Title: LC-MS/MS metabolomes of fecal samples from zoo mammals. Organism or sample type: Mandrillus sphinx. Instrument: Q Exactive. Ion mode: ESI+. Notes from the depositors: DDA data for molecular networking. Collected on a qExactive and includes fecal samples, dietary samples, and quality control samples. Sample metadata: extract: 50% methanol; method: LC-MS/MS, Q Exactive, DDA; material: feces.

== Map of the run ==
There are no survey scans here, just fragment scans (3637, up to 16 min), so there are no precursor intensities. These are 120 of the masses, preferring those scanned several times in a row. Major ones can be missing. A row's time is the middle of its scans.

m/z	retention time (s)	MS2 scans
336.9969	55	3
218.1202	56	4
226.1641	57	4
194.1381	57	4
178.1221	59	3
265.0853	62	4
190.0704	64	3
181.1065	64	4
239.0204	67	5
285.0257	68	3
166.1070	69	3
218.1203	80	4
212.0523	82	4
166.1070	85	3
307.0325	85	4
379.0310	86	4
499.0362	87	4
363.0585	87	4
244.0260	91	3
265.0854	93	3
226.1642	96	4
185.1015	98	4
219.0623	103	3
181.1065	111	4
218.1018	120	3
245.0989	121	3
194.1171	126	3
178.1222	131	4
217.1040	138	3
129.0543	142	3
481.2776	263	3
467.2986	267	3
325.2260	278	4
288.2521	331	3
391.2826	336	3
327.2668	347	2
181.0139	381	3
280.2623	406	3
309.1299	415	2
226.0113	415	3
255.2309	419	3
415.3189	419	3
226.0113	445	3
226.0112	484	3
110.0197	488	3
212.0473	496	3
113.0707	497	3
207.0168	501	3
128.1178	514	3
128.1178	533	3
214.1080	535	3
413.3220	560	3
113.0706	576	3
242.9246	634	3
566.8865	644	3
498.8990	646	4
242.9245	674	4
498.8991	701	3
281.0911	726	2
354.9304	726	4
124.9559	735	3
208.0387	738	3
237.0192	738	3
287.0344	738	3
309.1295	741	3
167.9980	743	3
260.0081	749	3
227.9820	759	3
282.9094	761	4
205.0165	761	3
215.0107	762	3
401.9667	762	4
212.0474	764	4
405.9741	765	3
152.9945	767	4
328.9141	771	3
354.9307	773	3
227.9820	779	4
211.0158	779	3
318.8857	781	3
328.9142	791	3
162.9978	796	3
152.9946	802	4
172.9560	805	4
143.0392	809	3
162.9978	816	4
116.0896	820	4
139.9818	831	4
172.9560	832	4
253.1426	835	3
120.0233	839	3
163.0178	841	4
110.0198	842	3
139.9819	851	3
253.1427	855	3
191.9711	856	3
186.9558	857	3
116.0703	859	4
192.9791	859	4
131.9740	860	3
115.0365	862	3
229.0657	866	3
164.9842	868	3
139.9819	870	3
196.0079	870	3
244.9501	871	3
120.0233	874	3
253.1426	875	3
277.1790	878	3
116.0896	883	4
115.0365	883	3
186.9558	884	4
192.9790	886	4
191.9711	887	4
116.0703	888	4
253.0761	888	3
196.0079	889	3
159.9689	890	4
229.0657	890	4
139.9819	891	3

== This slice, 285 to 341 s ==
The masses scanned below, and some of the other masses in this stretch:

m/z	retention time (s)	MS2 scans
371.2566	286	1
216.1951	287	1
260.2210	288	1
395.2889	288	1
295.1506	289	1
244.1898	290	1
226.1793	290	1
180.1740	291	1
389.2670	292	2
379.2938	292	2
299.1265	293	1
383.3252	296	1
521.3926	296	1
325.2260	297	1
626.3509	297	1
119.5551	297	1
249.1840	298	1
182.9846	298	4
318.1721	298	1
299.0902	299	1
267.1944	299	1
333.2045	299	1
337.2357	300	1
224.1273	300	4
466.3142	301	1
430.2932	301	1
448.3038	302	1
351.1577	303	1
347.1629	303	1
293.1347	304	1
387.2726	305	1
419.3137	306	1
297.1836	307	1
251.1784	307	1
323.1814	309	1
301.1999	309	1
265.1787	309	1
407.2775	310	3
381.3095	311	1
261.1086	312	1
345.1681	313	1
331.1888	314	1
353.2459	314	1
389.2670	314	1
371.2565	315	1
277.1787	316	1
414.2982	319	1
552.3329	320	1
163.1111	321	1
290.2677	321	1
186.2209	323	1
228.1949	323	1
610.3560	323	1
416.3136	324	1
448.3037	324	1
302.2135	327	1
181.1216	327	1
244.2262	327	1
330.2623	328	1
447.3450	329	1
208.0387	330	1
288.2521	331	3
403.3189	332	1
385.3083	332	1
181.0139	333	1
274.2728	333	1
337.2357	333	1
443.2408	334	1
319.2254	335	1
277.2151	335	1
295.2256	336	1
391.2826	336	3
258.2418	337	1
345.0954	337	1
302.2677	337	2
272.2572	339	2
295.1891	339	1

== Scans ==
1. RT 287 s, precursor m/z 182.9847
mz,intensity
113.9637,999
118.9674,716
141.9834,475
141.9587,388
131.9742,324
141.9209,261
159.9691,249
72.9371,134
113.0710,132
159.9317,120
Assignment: Likely inorganic or metal-containing ion.

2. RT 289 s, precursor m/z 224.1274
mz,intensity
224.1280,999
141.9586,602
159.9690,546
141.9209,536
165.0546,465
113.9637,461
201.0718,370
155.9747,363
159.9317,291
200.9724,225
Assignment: Best ion formula, uncertain: C12H18NO3+. This spectrum alone may not be enough to confirm it. Some main peaks are unassigned, so the spectrum may be mixed.

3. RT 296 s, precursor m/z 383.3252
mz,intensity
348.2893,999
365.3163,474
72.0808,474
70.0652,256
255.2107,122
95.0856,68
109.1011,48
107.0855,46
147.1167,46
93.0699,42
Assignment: C22H43N2O3+; most likely C22H42N2O3 as [M+H]+. No structure assigned.
Assigned peaks: 70.0652: C4H8N+; 72.0808: C4H10N+; 93.0699: C7H9+; 95.0856: C7H11+; 107.0855: C8H11+; 109.1011: C8H13+; 147.1167: C11H15+; 255.2107: C19H27+; 348.2893: C22H38NO2+ (H2O + NH3 lost); 365.3163: C22H41N2O2+ (H2O lost)

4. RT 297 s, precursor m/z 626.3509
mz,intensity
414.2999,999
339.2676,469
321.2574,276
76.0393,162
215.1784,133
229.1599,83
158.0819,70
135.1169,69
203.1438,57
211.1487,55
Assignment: C32H52NO11+; most likely C32H51NO11 as [M+H]+. No structure assigned.
Chance of each structure for C32H51NO11 [M+H]+: Glycochenodeoxycholic acid 3-glucuronide, CC(CCC(=O)NCC(=O)O)C1CCC2C3C(O)CC4CC(OC5OC(C(=O)O)C(O)C(O)C5O)CCC4(C)C3CCC12C (0.17); CC(CCC(=O)NCC(=O)O)C1CCC2C3CCC4CC(OC5OC(C(=O)O)C(O)C(O)C5O)CCC4(C)C3CC(O)C12C (in silico) (0.12); other (0.71)
Assigned peaks: 76.0393: C2H6NO2+; 135.1169: C10H15+; 158.0819: C7H12NO3+; 203.1438: C14H19O+; 211.1487: C16H19+; 215.1784: C16H23+; 321.2574: C24H33+; 339.2676: C24H35O+; 414.2999: C26H40NO3+

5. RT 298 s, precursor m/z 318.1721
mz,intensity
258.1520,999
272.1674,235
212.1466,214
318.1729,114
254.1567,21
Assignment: C15H28NO4S+; most likely C15H27NO4S as [M+H]+. No structure assigned. Likely class: Carboxylic acids and derivatives.
Assigned peaks: 212.1466: C12H22NS+ (C3H6O4 lost); 258.1520: C13H24NO2S+ (C2H4O2 lost); 272.1674: C14H26NO2S+ (CH2O2 lost); 318.1729: C15H28NO4S+ (precursor)

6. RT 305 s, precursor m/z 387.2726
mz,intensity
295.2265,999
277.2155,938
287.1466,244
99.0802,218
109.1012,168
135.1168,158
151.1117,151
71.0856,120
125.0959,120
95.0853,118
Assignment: C21H39O6+; most likely C21H38O6 as [M+H]+. No structure assigned.
Assigned peaks: 71.0856: C5H11+; 95.0853: C7H11+; 99.0802: C6H11O+; 109.1012: C8H13+; 125.0959: C8H13O+; 135.1168: C10H15+; 151.1117: C10H15O+; 277.2155: C18H29O2+; 295.2265: C18H31O3+ (C3H8O3 lost)

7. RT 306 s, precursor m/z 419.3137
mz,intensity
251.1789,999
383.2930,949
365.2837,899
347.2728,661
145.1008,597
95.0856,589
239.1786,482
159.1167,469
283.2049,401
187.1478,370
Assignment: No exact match. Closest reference: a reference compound, CC(CCC(O)CCO)C1CCC2C3C(O)CC4CC(O)CCC4(C)C3CC(O)C12C ([M+H-H2O]+ 421.3312), shifted by -2.0157 (-H2). Ion formula C26H43O4+. The link is tentative.
Assigned peaks: 95.0856: C7H11+; 145.1008: C11H13+; 159.1167: C12H15+; 187.1478: C14H19+; 347.2728: C26H35+; 365.2837: C26H37O+ (3 H2O lost); 383.2930: C26H39O2+ (2 H2O lost)

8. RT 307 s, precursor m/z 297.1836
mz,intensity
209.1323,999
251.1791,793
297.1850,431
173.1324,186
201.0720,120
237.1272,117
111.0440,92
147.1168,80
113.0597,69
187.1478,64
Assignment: The ion is C20H25O2+.
Assigned peaks: 111.0440: C6H7O2+ (C14H18 lost); 113.0597: C6H9O2+ (C14H16 lost); 147.1168: C11H15+ (C9H10O2 lost); 173.1324: C13H17+ (C7H8O2 lost); 187.1478: C14H19+ (C6H6O2 lost); 209.1323: C16H17+ (C4H8O2 lost); 237.1272: C17H17O+ (C3H8O lost); 251.1791: C19H23+ (CH2O2 lost); 297.1850: C20H25O2+ (precursor)

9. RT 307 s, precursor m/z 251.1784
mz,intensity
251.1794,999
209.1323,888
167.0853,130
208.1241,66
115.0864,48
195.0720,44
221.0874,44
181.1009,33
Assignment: The ion is C19H23+.
Assigned peaks: 167.0853: C13H11+ (C6H12 lost); 209.1323: C16H17+ (C3H6 lost); 251.1794: C19H23+ (precursor)

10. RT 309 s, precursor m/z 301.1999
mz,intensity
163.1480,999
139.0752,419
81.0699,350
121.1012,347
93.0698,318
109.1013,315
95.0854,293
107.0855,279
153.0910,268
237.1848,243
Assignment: C16H29O5+; most likely C16H28O5 as [M+H]+. No structure assigned.
Assigned peaks: 81.0699: C6H9+; 93.0698: C7H9+; 95.0854: C7H11+; 107.0855: C8H11+ (C8H18O5 lost); 109.1013: C8H13+ (C8H16O5 lost); 121.1012: C9H13+ (C7H16O5 lost); 139.0752: C8H11O2+ (C8H18O3 lost); 153.0910: C9H13O2+ (C7H16O3 lost); 163.1480: C12H19+ (C4H10O5 lost); 237.1848: C15H25O2+ (CH2O2 + H2O lost)

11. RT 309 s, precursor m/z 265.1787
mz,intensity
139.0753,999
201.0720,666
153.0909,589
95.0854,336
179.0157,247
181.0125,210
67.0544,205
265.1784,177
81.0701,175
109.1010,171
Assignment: Comes out with scan 10, and the two masses fit one molecule, C16H28O5, as [M+H]+ there and [M+H-2H2O]+ here. That would make the ion C16H25O3+.
Assigned peaks: 67.0544: C5H7+ (C11H18O3 lost); 81.0701: C6H9+ (C10H16O3 lost); 95.0854: C7H11+ (C9H14O3 lost); 109.1010: C8H13+ (C8H12O3 lost); 139.0753: C8H11O2+ (C8H14O lost); 153.0909: C9H13O2+ (C7H12O lost); 265.1784: C16H25O3+ (precursor)

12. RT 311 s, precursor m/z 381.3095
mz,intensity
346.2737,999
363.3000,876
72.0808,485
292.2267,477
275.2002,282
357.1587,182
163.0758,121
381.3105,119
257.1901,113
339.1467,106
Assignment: Best ion formula, uncertain: C22H41N2O3+.
Assigned peaks: 72.0808: C4H10N+; 163.0758: C10H11O2+; 292.2267: C18H30NO2+ (C4H11NO lost); 346.2737: C22H36NO2+ (H2O + NH3 lost); 363.3000: C22H39N2O2+ (H2O lost); 381.3105: C22H41N2O3+ (precursor)

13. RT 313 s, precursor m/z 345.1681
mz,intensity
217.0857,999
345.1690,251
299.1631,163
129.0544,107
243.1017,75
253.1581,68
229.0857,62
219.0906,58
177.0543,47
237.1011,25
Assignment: The ion is C20H25O5+.
Assigned peaks: 129.0544: C6H9O3+; 177.0543: C10H9O3+ (C10H16O2 lost); 217.0857: C13H13O3+ (C7H12O2 lost); 229.0857: C14H13O3+ (C6H12O2 lost); 243.1017: C15H15O3+ (C5H10O2 lost); 253.1581: C18H21O+ (C2H4O4 lost); 299.1631: C19H23O3+ (CH2O2 lost); 345.1690: C20H25O5+ (precursor)

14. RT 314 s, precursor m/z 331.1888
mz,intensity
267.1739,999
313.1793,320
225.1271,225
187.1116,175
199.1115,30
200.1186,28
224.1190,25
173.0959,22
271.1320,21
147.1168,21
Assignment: The ion is C20H27O4+.
Assigned peaks: 187.1116: C13H15O+ (C7H12O3 lost); 225.1271: C16H17O+ (C4H10O3 lost); 267.1739: C19H23O+ (CH2O2 + H2O lost); 313.1793: C20H25O3+ (H2O lost)

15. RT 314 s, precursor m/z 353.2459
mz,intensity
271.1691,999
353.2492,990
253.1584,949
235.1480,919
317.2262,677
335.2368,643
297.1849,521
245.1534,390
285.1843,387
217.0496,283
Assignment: The ion is C24H33O2+.
Assigned peaks: 235.1480: C18H19+ (C6H14O2 lost); 245.1534: C16H21O2+ (C8H12 lost); 253.1584: C18H21O+ (C6H12O lost); 271.1691: C18H23O2+ (C6H10 lost); 285.1843: C19H25O2+ (C5H8 lost); 297.1849: C20H25O2+ (C4H8 lost); 317.2262: C24H29+ (2 H2O lost); 335.2368: C24H31O+ (H2O lost); 353.2492: C24H33O2+ (precursor)

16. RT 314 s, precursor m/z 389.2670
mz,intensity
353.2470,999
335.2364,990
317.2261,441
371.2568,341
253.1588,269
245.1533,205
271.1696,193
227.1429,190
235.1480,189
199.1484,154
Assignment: The ion is C24H37O4+. Likely class: Steroids and steroid derivatives.
Assigned peaks: 199.1484: C15H19+ (C9H18O4 lost); 227.1429: C16H19O+ (C8H18O3 lost); 245.1533: C16H21O2+ (C8H16O2 lost); 271.1696: C18H23O2+ (C6H14O2 lost); 317.2261: C24H29+; 335.2364: C24H31O+ (3 H2O lost); 353.2470: C24H33O2+ (2 H2O lost); 371.2568: C24H35O3+ (H2O lost)

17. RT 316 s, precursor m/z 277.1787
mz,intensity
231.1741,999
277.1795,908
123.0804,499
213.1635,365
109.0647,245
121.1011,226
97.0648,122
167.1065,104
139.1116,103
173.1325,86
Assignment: C17H25O3+; most likely C17H24O3 as [M+H]+. No structure assigned.
Chance of each structure for C17H24O3 [M+H]+: 13-Keto-8(14)-Podocarpen-18-oic acid, CC1(C(=O)O)CCCC2(C)C3CCC(=O)C=C3CCC12 (0.41); CC1(C(=O)O)CCC2C(CCC3=CC(=O)CCC32C)C1 (0.04); CC(C)=C1CC(C)(C(=O)O)C23CCCC12CC(=O)CC3 (0.03); other (0.52)
Assigned peaks: 97.0648: C6H9O+ (C11H16O2 lost); 109.0647: C7H9O+ (C10H16O2 lost); 121.1011: C9H13+ (C8H12O3 lost); 123.0804: C8H11O+ (C9H14O2 lost); 139.1116: C9H15O+ (C8H10O2 lost); 167.1065: C10H15O2+ (C7H10O lost); 173.1325: C13H17+ (C4H8O3 lost); 213.1635: C16H21+ (CH2O2 + H2O lost); 231.1741: C16H23O+ (CH2O2 lost); 277.1795: C17H25O3+ (precursor)

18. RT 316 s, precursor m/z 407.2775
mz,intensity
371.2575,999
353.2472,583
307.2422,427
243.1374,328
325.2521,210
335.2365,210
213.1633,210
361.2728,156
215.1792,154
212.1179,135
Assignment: Formula C24H38O5, ion [M+H]+. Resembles 3-alpha-7-beta-12-keto (CC(CCC(=O)O)C1CCC2C3C(O)CC4CC(O)CCC4(C)C3CC(=O)C12C) but not peak for peak; possibly an isomer.
Assigned peaks: 213.1633: C16H21+ (C8H18O5 lost); 307.2422: C23H31+; 325.2521: C23H33O+; 335.2365: C24H31O+; 353.2472: C24H33O2+ (3 H2O lost); 371.2575: C24H35O3+ (2 H2O lost)

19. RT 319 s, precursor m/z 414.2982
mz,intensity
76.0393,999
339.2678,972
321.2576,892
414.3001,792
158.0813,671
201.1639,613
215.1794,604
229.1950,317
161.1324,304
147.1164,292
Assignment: The ion is C26H40NO3+.
Assigned peaks: 76.0393: C2H6NO2+; 147.1164: C11H15+; 158.0813: C7H12NO3+; 161.1324: C12H17+; 201.1639: C15H21+; 215.1794: C16H23+ (C10H17NO3 lost); 229.1950: C17H25+ (C9H15NO3 lost); 321.2576: C24H33+ (C2H7NO3 lost); 339.2678: C24H35O+ (C2H5NO2 lost); 414.3001: C26H40NO3+ (precursor)

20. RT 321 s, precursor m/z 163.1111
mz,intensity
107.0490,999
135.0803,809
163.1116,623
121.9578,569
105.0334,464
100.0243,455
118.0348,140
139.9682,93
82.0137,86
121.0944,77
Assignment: The ion is C11H15O+. May be an in-source fragment.
Assigned peaks: 105.0334: C7H5O+ (C4H10 lost); 107.0490: C7H7O+ (C4H8 lost); 135.0803: C9H11O+ (C2H4 lost); 163.1116: C11H15O+ (precursor)

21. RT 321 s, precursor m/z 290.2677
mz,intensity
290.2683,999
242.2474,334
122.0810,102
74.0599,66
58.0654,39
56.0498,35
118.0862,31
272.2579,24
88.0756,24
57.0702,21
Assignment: C16H36NO3+; most likely C16H35NO3 as [M+H]+. No structure assigned.
Chance of each structure for C16H35NO3 [M+H]+: N,N-bis(2-hydroxyethyl)dodecan-1-amine oxide, CCCCCCCCCCCC[N+]([O-])(CCO)CCO (0.49); other (0.51)
Assigned peaks: 56.0498: C3H6N+; 57.0702: C4H9+; 58.0654: C3H8N+; 74.0599: C3H8NO+; 88.0756: C4H10NO+; 118.0862: C5H12NO2+ (C11H24O lost); 122.0810: C4H12NO3+ (C12H24 lost); 242.2474: C15H32NO+ (CH4O2 lost); 272.2579: C16H34NO2+ (H2O lost); 290.2683: C16H36NO3+ (precursor)

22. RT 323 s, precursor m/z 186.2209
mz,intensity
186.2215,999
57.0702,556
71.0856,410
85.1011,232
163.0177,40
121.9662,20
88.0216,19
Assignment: The ion is C12H28N+. Likely class: Organonitrogen compounds.
Assigned peaks: 57.0702: C4H9+ (C8H19N lost); 71.0856: C5H11+ (C7H17N lost); 85.1011: C6H13+ (C6H15N lost); 186.2215: C12H28N+ (precursor)

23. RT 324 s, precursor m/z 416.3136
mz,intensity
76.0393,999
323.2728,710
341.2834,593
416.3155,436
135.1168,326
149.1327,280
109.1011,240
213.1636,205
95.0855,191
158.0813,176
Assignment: The ion is C26H42NO3+.
Assigned peaks: 76.0393: C2H6NO2+; 95.0855: C7H11+; 109.1011: C8H13+; 135.1168: C10H15+; 149.1327: C11H17+; 158.0813: C7H12NO3+; 213.1636: C16H21+; 323.2728: C24H35+ (C2H7NO3 lost); 341.2834: C24H37O+ (C2H5NO2 lost); 416.3155: C26H42NO3+ (precursor)

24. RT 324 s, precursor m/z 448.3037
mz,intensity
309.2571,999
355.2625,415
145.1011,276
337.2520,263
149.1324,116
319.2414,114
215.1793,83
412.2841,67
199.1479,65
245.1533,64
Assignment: The ion is C26H42NO5+. Likely class: Steroids and steroid derivatives.
Assigned peaks: 145.1011: C11H13+; 149.1324: C11H17+; 199.1479: C15H19+; 215.1793: C16H23+; 245.1533: C16H21O2+; 309.2571: C23H33+ (C3H9NO5 lost); 319.2414: C24H31+; 337.2520: C24H33O+; 355.2625: C24H35O2+ (C2H7NO3 lost); 412.2841: C26H38NO3+ (2 H2O lost)

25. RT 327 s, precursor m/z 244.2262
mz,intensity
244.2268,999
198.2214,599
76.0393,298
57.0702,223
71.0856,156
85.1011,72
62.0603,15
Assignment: C14H29NO2, [M+H]+, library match (level 2). SMILES CCCCCCCCCCCCNCC(=O)O Chain, branch and double-bond positions are not determined.
Assigned peaks: 57.0702: C4H9+ (C10H21NO2 lost); 71.0856: C5H11+ (C9H19NO2 lost); 76.0393: C2H6NO2+ (C12H24 lost); 85.1011: C6H13+ (C8H17NO2 lost); 198.2214: C13H28N+ (CH2O2 lost); 244.2268: C14H30NO2+ (precursor)

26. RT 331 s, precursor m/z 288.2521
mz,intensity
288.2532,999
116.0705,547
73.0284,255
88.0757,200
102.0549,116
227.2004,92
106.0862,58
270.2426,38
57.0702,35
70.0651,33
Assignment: C16H34NO3+; most likely C16H33NO3 as [M+H]+. No structure assigned.
Assigned peaks: 57.0702: C4H9+; 70.0651: C4H8N+; 73.0284: C3H5O2+; 88.0757: C4H10NO+; 102.0549: C4H8NO2+ (C12H26O lost); 106.0862: C4H12NO2+ (C12H22O lost); 116.0705: C5H10NO2+ (C11H24O lost); 227.2004: C14H27O2+ (C2H7NO lost); 270.2426: C16H32NO2+ (H2O lost); 288.2532: C16H34NO3+ (precursor)

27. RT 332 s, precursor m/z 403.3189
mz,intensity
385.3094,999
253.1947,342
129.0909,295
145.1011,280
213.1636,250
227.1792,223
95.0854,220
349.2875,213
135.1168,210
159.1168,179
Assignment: The ion is C26H43O3+. Likely class: Steroids and steroid derivatives.
Assigned peaks: 95.0854: C7H11+; 129.0909: C7H13O2+; 135.1168: C10H15+; 145.1011: C11H13+; 159.1168: C12H15+; 213.1636: C16H21+ (C10H22O3 lost); 227.1792: C17H23+ (C9H20O3 lost); 385.3094: C26H41O2+ (H2O lost)

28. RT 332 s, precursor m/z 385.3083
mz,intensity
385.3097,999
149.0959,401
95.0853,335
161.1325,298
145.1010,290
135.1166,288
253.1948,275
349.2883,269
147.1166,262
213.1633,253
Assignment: The ion is C26H41O2+.
Assigned peaks: 95.0853: C7H11+; 135.1166: C10H15+; 145.1010: C11H13+; 147.1166: C11H15+; 149.0959: C10H13O+; 161.1325: C12H17+; 213.1633: C16H21+ (C10H20O2 lost); 253.1948: C19H25+ (C7H16O2 lost); 349.2883: C26H37+ (2 H2O lost); 385.3097: C26H41O2+ (precursor)

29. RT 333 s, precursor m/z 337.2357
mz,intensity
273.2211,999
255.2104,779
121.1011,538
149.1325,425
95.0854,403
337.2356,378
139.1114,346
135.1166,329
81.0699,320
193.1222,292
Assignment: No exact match. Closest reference: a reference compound, C=CC1(C)CC(O)C2(CCC3C(C)(C(=O)O)CCCC3(C)C2=O)C1 ([M+H]+ 335.2217), shifted by +2.0157 (+H2). Ion C20H33O4+, neutral C20H32O4. The formula is firmer than the structure.
Assigned peaks: 121.1011: C9H13+; 135.1166: C10H15+; 139.1114: C9H15O+ (C11H18O3 lost); 149.1325: C11H17+ (C9H16O4 lost); 193.1222: C12H17O2+ (C8H16O2 lost); 255.2104: C19H27+; 273.2211: C19H29O+ (CH2O2 + H2O lost); 337.2356: C20H33O4+ (precursor)

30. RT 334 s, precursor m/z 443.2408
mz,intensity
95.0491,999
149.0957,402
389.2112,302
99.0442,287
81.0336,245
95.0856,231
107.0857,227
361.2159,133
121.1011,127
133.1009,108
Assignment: The ion is C26H35O6+.
Assigned peaks: 81.0336: C5H5O+; 95.0491: C6H7O+; 95.0856: C7H11+; 99.0442: C5H7O2+; 107.0857: C8H11+; 121.1011: C9H13+; 133.1009: C10H13+; 149.0957: C10H13O+; 361.2159: C25H29O2+; 389.2112: C26H29O3+ (3 H2O lost)

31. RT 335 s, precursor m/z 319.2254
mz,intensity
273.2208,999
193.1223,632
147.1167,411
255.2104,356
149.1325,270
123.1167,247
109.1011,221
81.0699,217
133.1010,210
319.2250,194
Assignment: Elutes with scan 29, and together they fit one molecule, C20H32O4, as [M+H]+ there and [M+H-H2O]+ here. That would make the ion C20H31O3+.
Chance of each structure: Isosteviol, CC12CCC3C(CCC4C(C)(C(=O)O)CCCC34C)(CC1=O)C2 as [M+H]+ (0.23); Steviol, C=C1CC23CCC4C(C)(C(=O)O)CCCC4(C)C2CCC1(O)C3 as [M+H]+ (0.15); C=C1CCC2C(C)(C(=O)O)CCCC2(C)C1CCC(=CCO)CO as [M+H-H2O]+ (0.04); other (0.58)
Assigned peaks: 81.0699: C6H9+; 109.1011: C8H13+; 123.1167: C9H15+ (C11H16O3 lost); 133.1010: C10H13+ (C10H18O3 lost); 147.1167: C11H15+ (C9H16O3 lost); 149.1325: C11H17+ (C9H14O3 lost); 193.1223: C12H17O2+ (C8H14O lost); 255.2104: C19H27+ (CH2O2 + H2O lost); 273.2208: C19H29O+ (CH2O2 lost); 319.2250: C20H31O3+ (precursor)

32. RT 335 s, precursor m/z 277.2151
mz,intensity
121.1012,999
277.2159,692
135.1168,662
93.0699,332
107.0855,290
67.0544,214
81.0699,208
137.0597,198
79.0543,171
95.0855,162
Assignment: The ion is C18H29O2+. Likely class: Fatty Acyls.
Assigned peaks: 67.0544: C5H7+; 79.0543: C6H7+ (C12H22O2 lost); 81.0699: C6H9+ (C12H20O2 lost); 93.0699: C7H9+ (C11H20O2 lost); 95.0855: C7H11+ (C11H18O2 lost); 107.0855: C8H11+ (C10H18O2 lost); 121.1012: C9H13+ (C9H16O2 lost); 135.1168: C10H15+ (C8H14O2 lost); 137.0597: C8H9O2+ (C10H20 lost); 277.2159: C18H29O2+ (precursor)

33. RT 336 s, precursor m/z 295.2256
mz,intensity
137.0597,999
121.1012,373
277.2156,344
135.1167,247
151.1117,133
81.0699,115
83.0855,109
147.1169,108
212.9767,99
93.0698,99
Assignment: The ion is C18H31O3+.
Assigned peaks: 81.0699: C6H9+; 83.0855: C6H11+; 93.0698: C7H9+; 121.1012: C9H13+ (C9H18O3 lost); 135.1167: C10H15+ (C8H16O3 lost); 137.0597: C8H9O2+ (C10H22O lost); 147.1169: C11H15+ (C7H16O3 lost); 151.1117: C10H15O+ (C8H16O2 lost); 277.2156: C18H29O2+ (H2O lost)

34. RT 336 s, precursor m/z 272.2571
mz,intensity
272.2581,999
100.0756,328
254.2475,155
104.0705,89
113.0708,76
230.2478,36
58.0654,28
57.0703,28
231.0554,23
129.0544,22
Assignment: C16H34NO2+; most likely C16H33NO2 as [M+H]+. No structure assigned.
Assigned peaks: 57.0703: C4H9+; 58.0654: C3H8N+; 100.0756: C5H10NO+ (C11H24O lost); 104.0705: C4H10NO2+ (C12H24 lost); 230.2478: C14H32NO+ (C2H2O lost); 254.2475: C16H32NO+ (H2O lost); 272.2581: C16H34NO2+ (precursor)

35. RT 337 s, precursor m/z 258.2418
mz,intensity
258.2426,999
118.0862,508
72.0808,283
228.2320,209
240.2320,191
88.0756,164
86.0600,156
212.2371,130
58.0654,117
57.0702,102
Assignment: The ion is C15H32NO2+.
Assigned peaks: 57.0702: C4H9+; 58.0654: C3H8N+; 72.0808: C4H10N+ (C11H22O2 lost); 86.0600: C4H8NO+ (C11H24O lost); 88.0756: C4H10NO+ (C11H22O lost); 118.0862: C5H12NO2+ (C10H20 lost); 212.2371: C14H30N+ (CH2O2 lost); 228.2320: C14H30NO+ (CH2O lost); 240.2320: C15H30NO+ (H2O lost); 258.2426: C15H32NO2+ (precursor)

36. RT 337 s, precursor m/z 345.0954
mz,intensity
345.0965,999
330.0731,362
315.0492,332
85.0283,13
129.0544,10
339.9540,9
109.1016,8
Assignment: [M+H]+ of C18H16O7; probably Pachypodol, COc1cc(O)c2c(=O)c(OC)c(-c3ccc(O)c(OC)c3)oc2c1 or a near isomer.
Chance of each structure for C18H16O7 [M+H]+: Pachypodol, COc1cc(O)c2c(=O)c(OC)c(-c3ccc(O)c(OC)c3)oc2c1 (0.49); Ayanin, COc1cc(O)c2c(=O)c(OC)c(-c3ccc(OC)c(O)c3)oc2c1 (0.11); other (0.40)
Assigned peaks: 315.0492: C16H11O7+ (C2H6 lost); 330.0731: C17H14O7+•; 345.0965: C18H17O7+ (precursor)

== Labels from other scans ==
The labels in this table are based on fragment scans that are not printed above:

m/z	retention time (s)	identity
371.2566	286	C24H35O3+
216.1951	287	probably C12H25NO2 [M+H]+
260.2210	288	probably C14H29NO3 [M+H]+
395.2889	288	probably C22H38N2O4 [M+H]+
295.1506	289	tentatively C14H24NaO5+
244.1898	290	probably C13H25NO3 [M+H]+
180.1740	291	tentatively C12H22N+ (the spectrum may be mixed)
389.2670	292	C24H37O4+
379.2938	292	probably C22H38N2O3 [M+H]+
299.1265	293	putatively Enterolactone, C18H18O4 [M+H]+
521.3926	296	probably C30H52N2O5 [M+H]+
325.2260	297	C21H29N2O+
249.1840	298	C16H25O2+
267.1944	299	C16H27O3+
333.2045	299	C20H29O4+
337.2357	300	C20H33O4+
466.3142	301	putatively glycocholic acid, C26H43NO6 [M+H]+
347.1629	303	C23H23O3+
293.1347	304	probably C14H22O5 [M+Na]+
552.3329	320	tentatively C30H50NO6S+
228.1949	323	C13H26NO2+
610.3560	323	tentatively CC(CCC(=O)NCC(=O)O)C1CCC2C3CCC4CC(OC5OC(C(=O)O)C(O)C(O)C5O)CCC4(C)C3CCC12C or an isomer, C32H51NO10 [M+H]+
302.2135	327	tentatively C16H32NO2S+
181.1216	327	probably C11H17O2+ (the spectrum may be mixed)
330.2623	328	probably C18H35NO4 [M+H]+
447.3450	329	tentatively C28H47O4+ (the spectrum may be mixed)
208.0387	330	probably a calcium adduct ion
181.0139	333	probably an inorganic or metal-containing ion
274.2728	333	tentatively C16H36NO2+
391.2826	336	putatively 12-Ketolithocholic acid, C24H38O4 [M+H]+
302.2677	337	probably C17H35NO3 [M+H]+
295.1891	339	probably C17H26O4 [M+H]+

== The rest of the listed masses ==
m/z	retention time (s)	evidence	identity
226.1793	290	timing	probably [M+H-H2O]+ of the molecule that gives 244.1898 (C13H25NO3)
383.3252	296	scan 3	probably C22H42N2O3 [M+H]+
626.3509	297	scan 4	probably C32H51NO11 [M+H]+
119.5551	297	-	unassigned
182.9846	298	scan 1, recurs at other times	probably an inorganic or metal-containing ion (perhaps background, or a peak's tail)
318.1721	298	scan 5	probably C15H27NO4S [M+H]+
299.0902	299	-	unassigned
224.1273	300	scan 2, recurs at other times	tentatively C12H18NO3+ (the spectrum may be mixed) (perhaps background, or a peak's tail)
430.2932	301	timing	probably [M+H-2H2O]+ of the molecule that gives 466.3142 (putatively glycocholic acid)
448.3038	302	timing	probably [M+H-H2O]+ of the molecule that gives 466.3142 (putatively glycocholic acid)
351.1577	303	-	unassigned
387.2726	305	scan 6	probably C21H38O6 [M+H]+
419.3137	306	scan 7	C26H43O4+
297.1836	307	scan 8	C20H25O2+
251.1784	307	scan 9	C19H23+
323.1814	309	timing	probably [M+Na]+ of the molecule that gives 301.1999 (C16H28O5)
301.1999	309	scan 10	probably C16H28O5 [M+H]+
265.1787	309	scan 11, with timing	probably [M+H-2H2O]+ of the molecule that gives 301.1999 (C16H28O5)
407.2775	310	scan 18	tentatively 3-alpha-7-beta-12-keto or an isomer, C24H38O5 [M+H]+
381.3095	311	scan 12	tentatively C22H41N2O3+
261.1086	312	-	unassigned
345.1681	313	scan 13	C20H25O5+
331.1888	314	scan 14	C20H27O4+
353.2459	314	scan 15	C24H33O2+
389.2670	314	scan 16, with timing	probably [M+H-H2O]+ of the molecule that gives 407.2775 (tentatively 3-alpha-7-beta-12-keto or an isomer)
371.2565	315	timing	probably [M+H-2H2O]+ of the molecule that gives 407.2775 (tentatively 3-alpha-7-beta-12-keto or an isomer)
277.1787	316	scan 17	probably C17H24O3 [M+H]+
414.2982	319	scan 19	C26H40NO3+
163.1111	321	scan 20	C11H15O+
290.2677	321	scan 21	probably C16H35NO3 [M+H]+
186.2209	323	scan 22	C12H28N+
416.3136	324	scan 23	C26H42NO3+
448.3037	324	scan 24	C26H42NO5+
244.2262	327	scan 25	putatively CCCCCCCCCCCCNCC(=O)O or an isomer, C14H29NO2 [M+H]+, usually a lab contaminant
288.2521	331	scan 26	probably C16H33NO3 [M+H]+
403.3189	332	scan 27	C26H43O3+
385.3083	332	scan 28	C26H41O2+
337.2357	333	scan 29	probably C20H32O4 [M+H]+
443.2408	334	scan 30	C26H35O6+
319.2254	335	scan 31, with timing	probably [M+H-H2O]+ of the molecule that gives 337.2357 (C20H32O4)
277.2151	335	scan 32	C18H29O2+
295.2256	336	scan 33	C18H31O3+
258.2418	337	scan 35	C15H32NO2+
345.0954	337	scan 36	likely Pachypodol or an isomer, C18H16O7 [M+H]+
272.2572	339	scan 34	probably C16H33NO2 [M+H]+

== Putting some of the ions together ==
- At 290 s, 2 masses probably come from one molecule, C13H25NO3: 244.1898 [M+H]+ and 226.1793 [M+H-H2O]+.
- At 301 s, 3 masses probably come from one molecule, putatively glycocholic acid (C26H43NO6): 466.3142 [M+H]+, 448.3038 [M+H-H2O]+ and 430.2932 [M+H-2H2O]+.
- At 309 s, 3 masses probably come from one molecule, C16H28O5: 301.1999 [M+H]+, 323.1814 [M+Na]+ and 265.1787 [M+H-2H2O]+.
- At 310 s, 3 masses probably come from one molecule, tentatively 3-alpha-7-beta-12-keto or an isomer (C24H38O5): 407.2775 [M+H]+, 389.2670 [M+H-H2O]+ and 371.2565 [M+H-2H2O]+.
- At 333 s, 2 masses probably come from one molecule, C20H32O4: 337.2357 [M+H]+ and 319.2254 [M+H-H2O]+.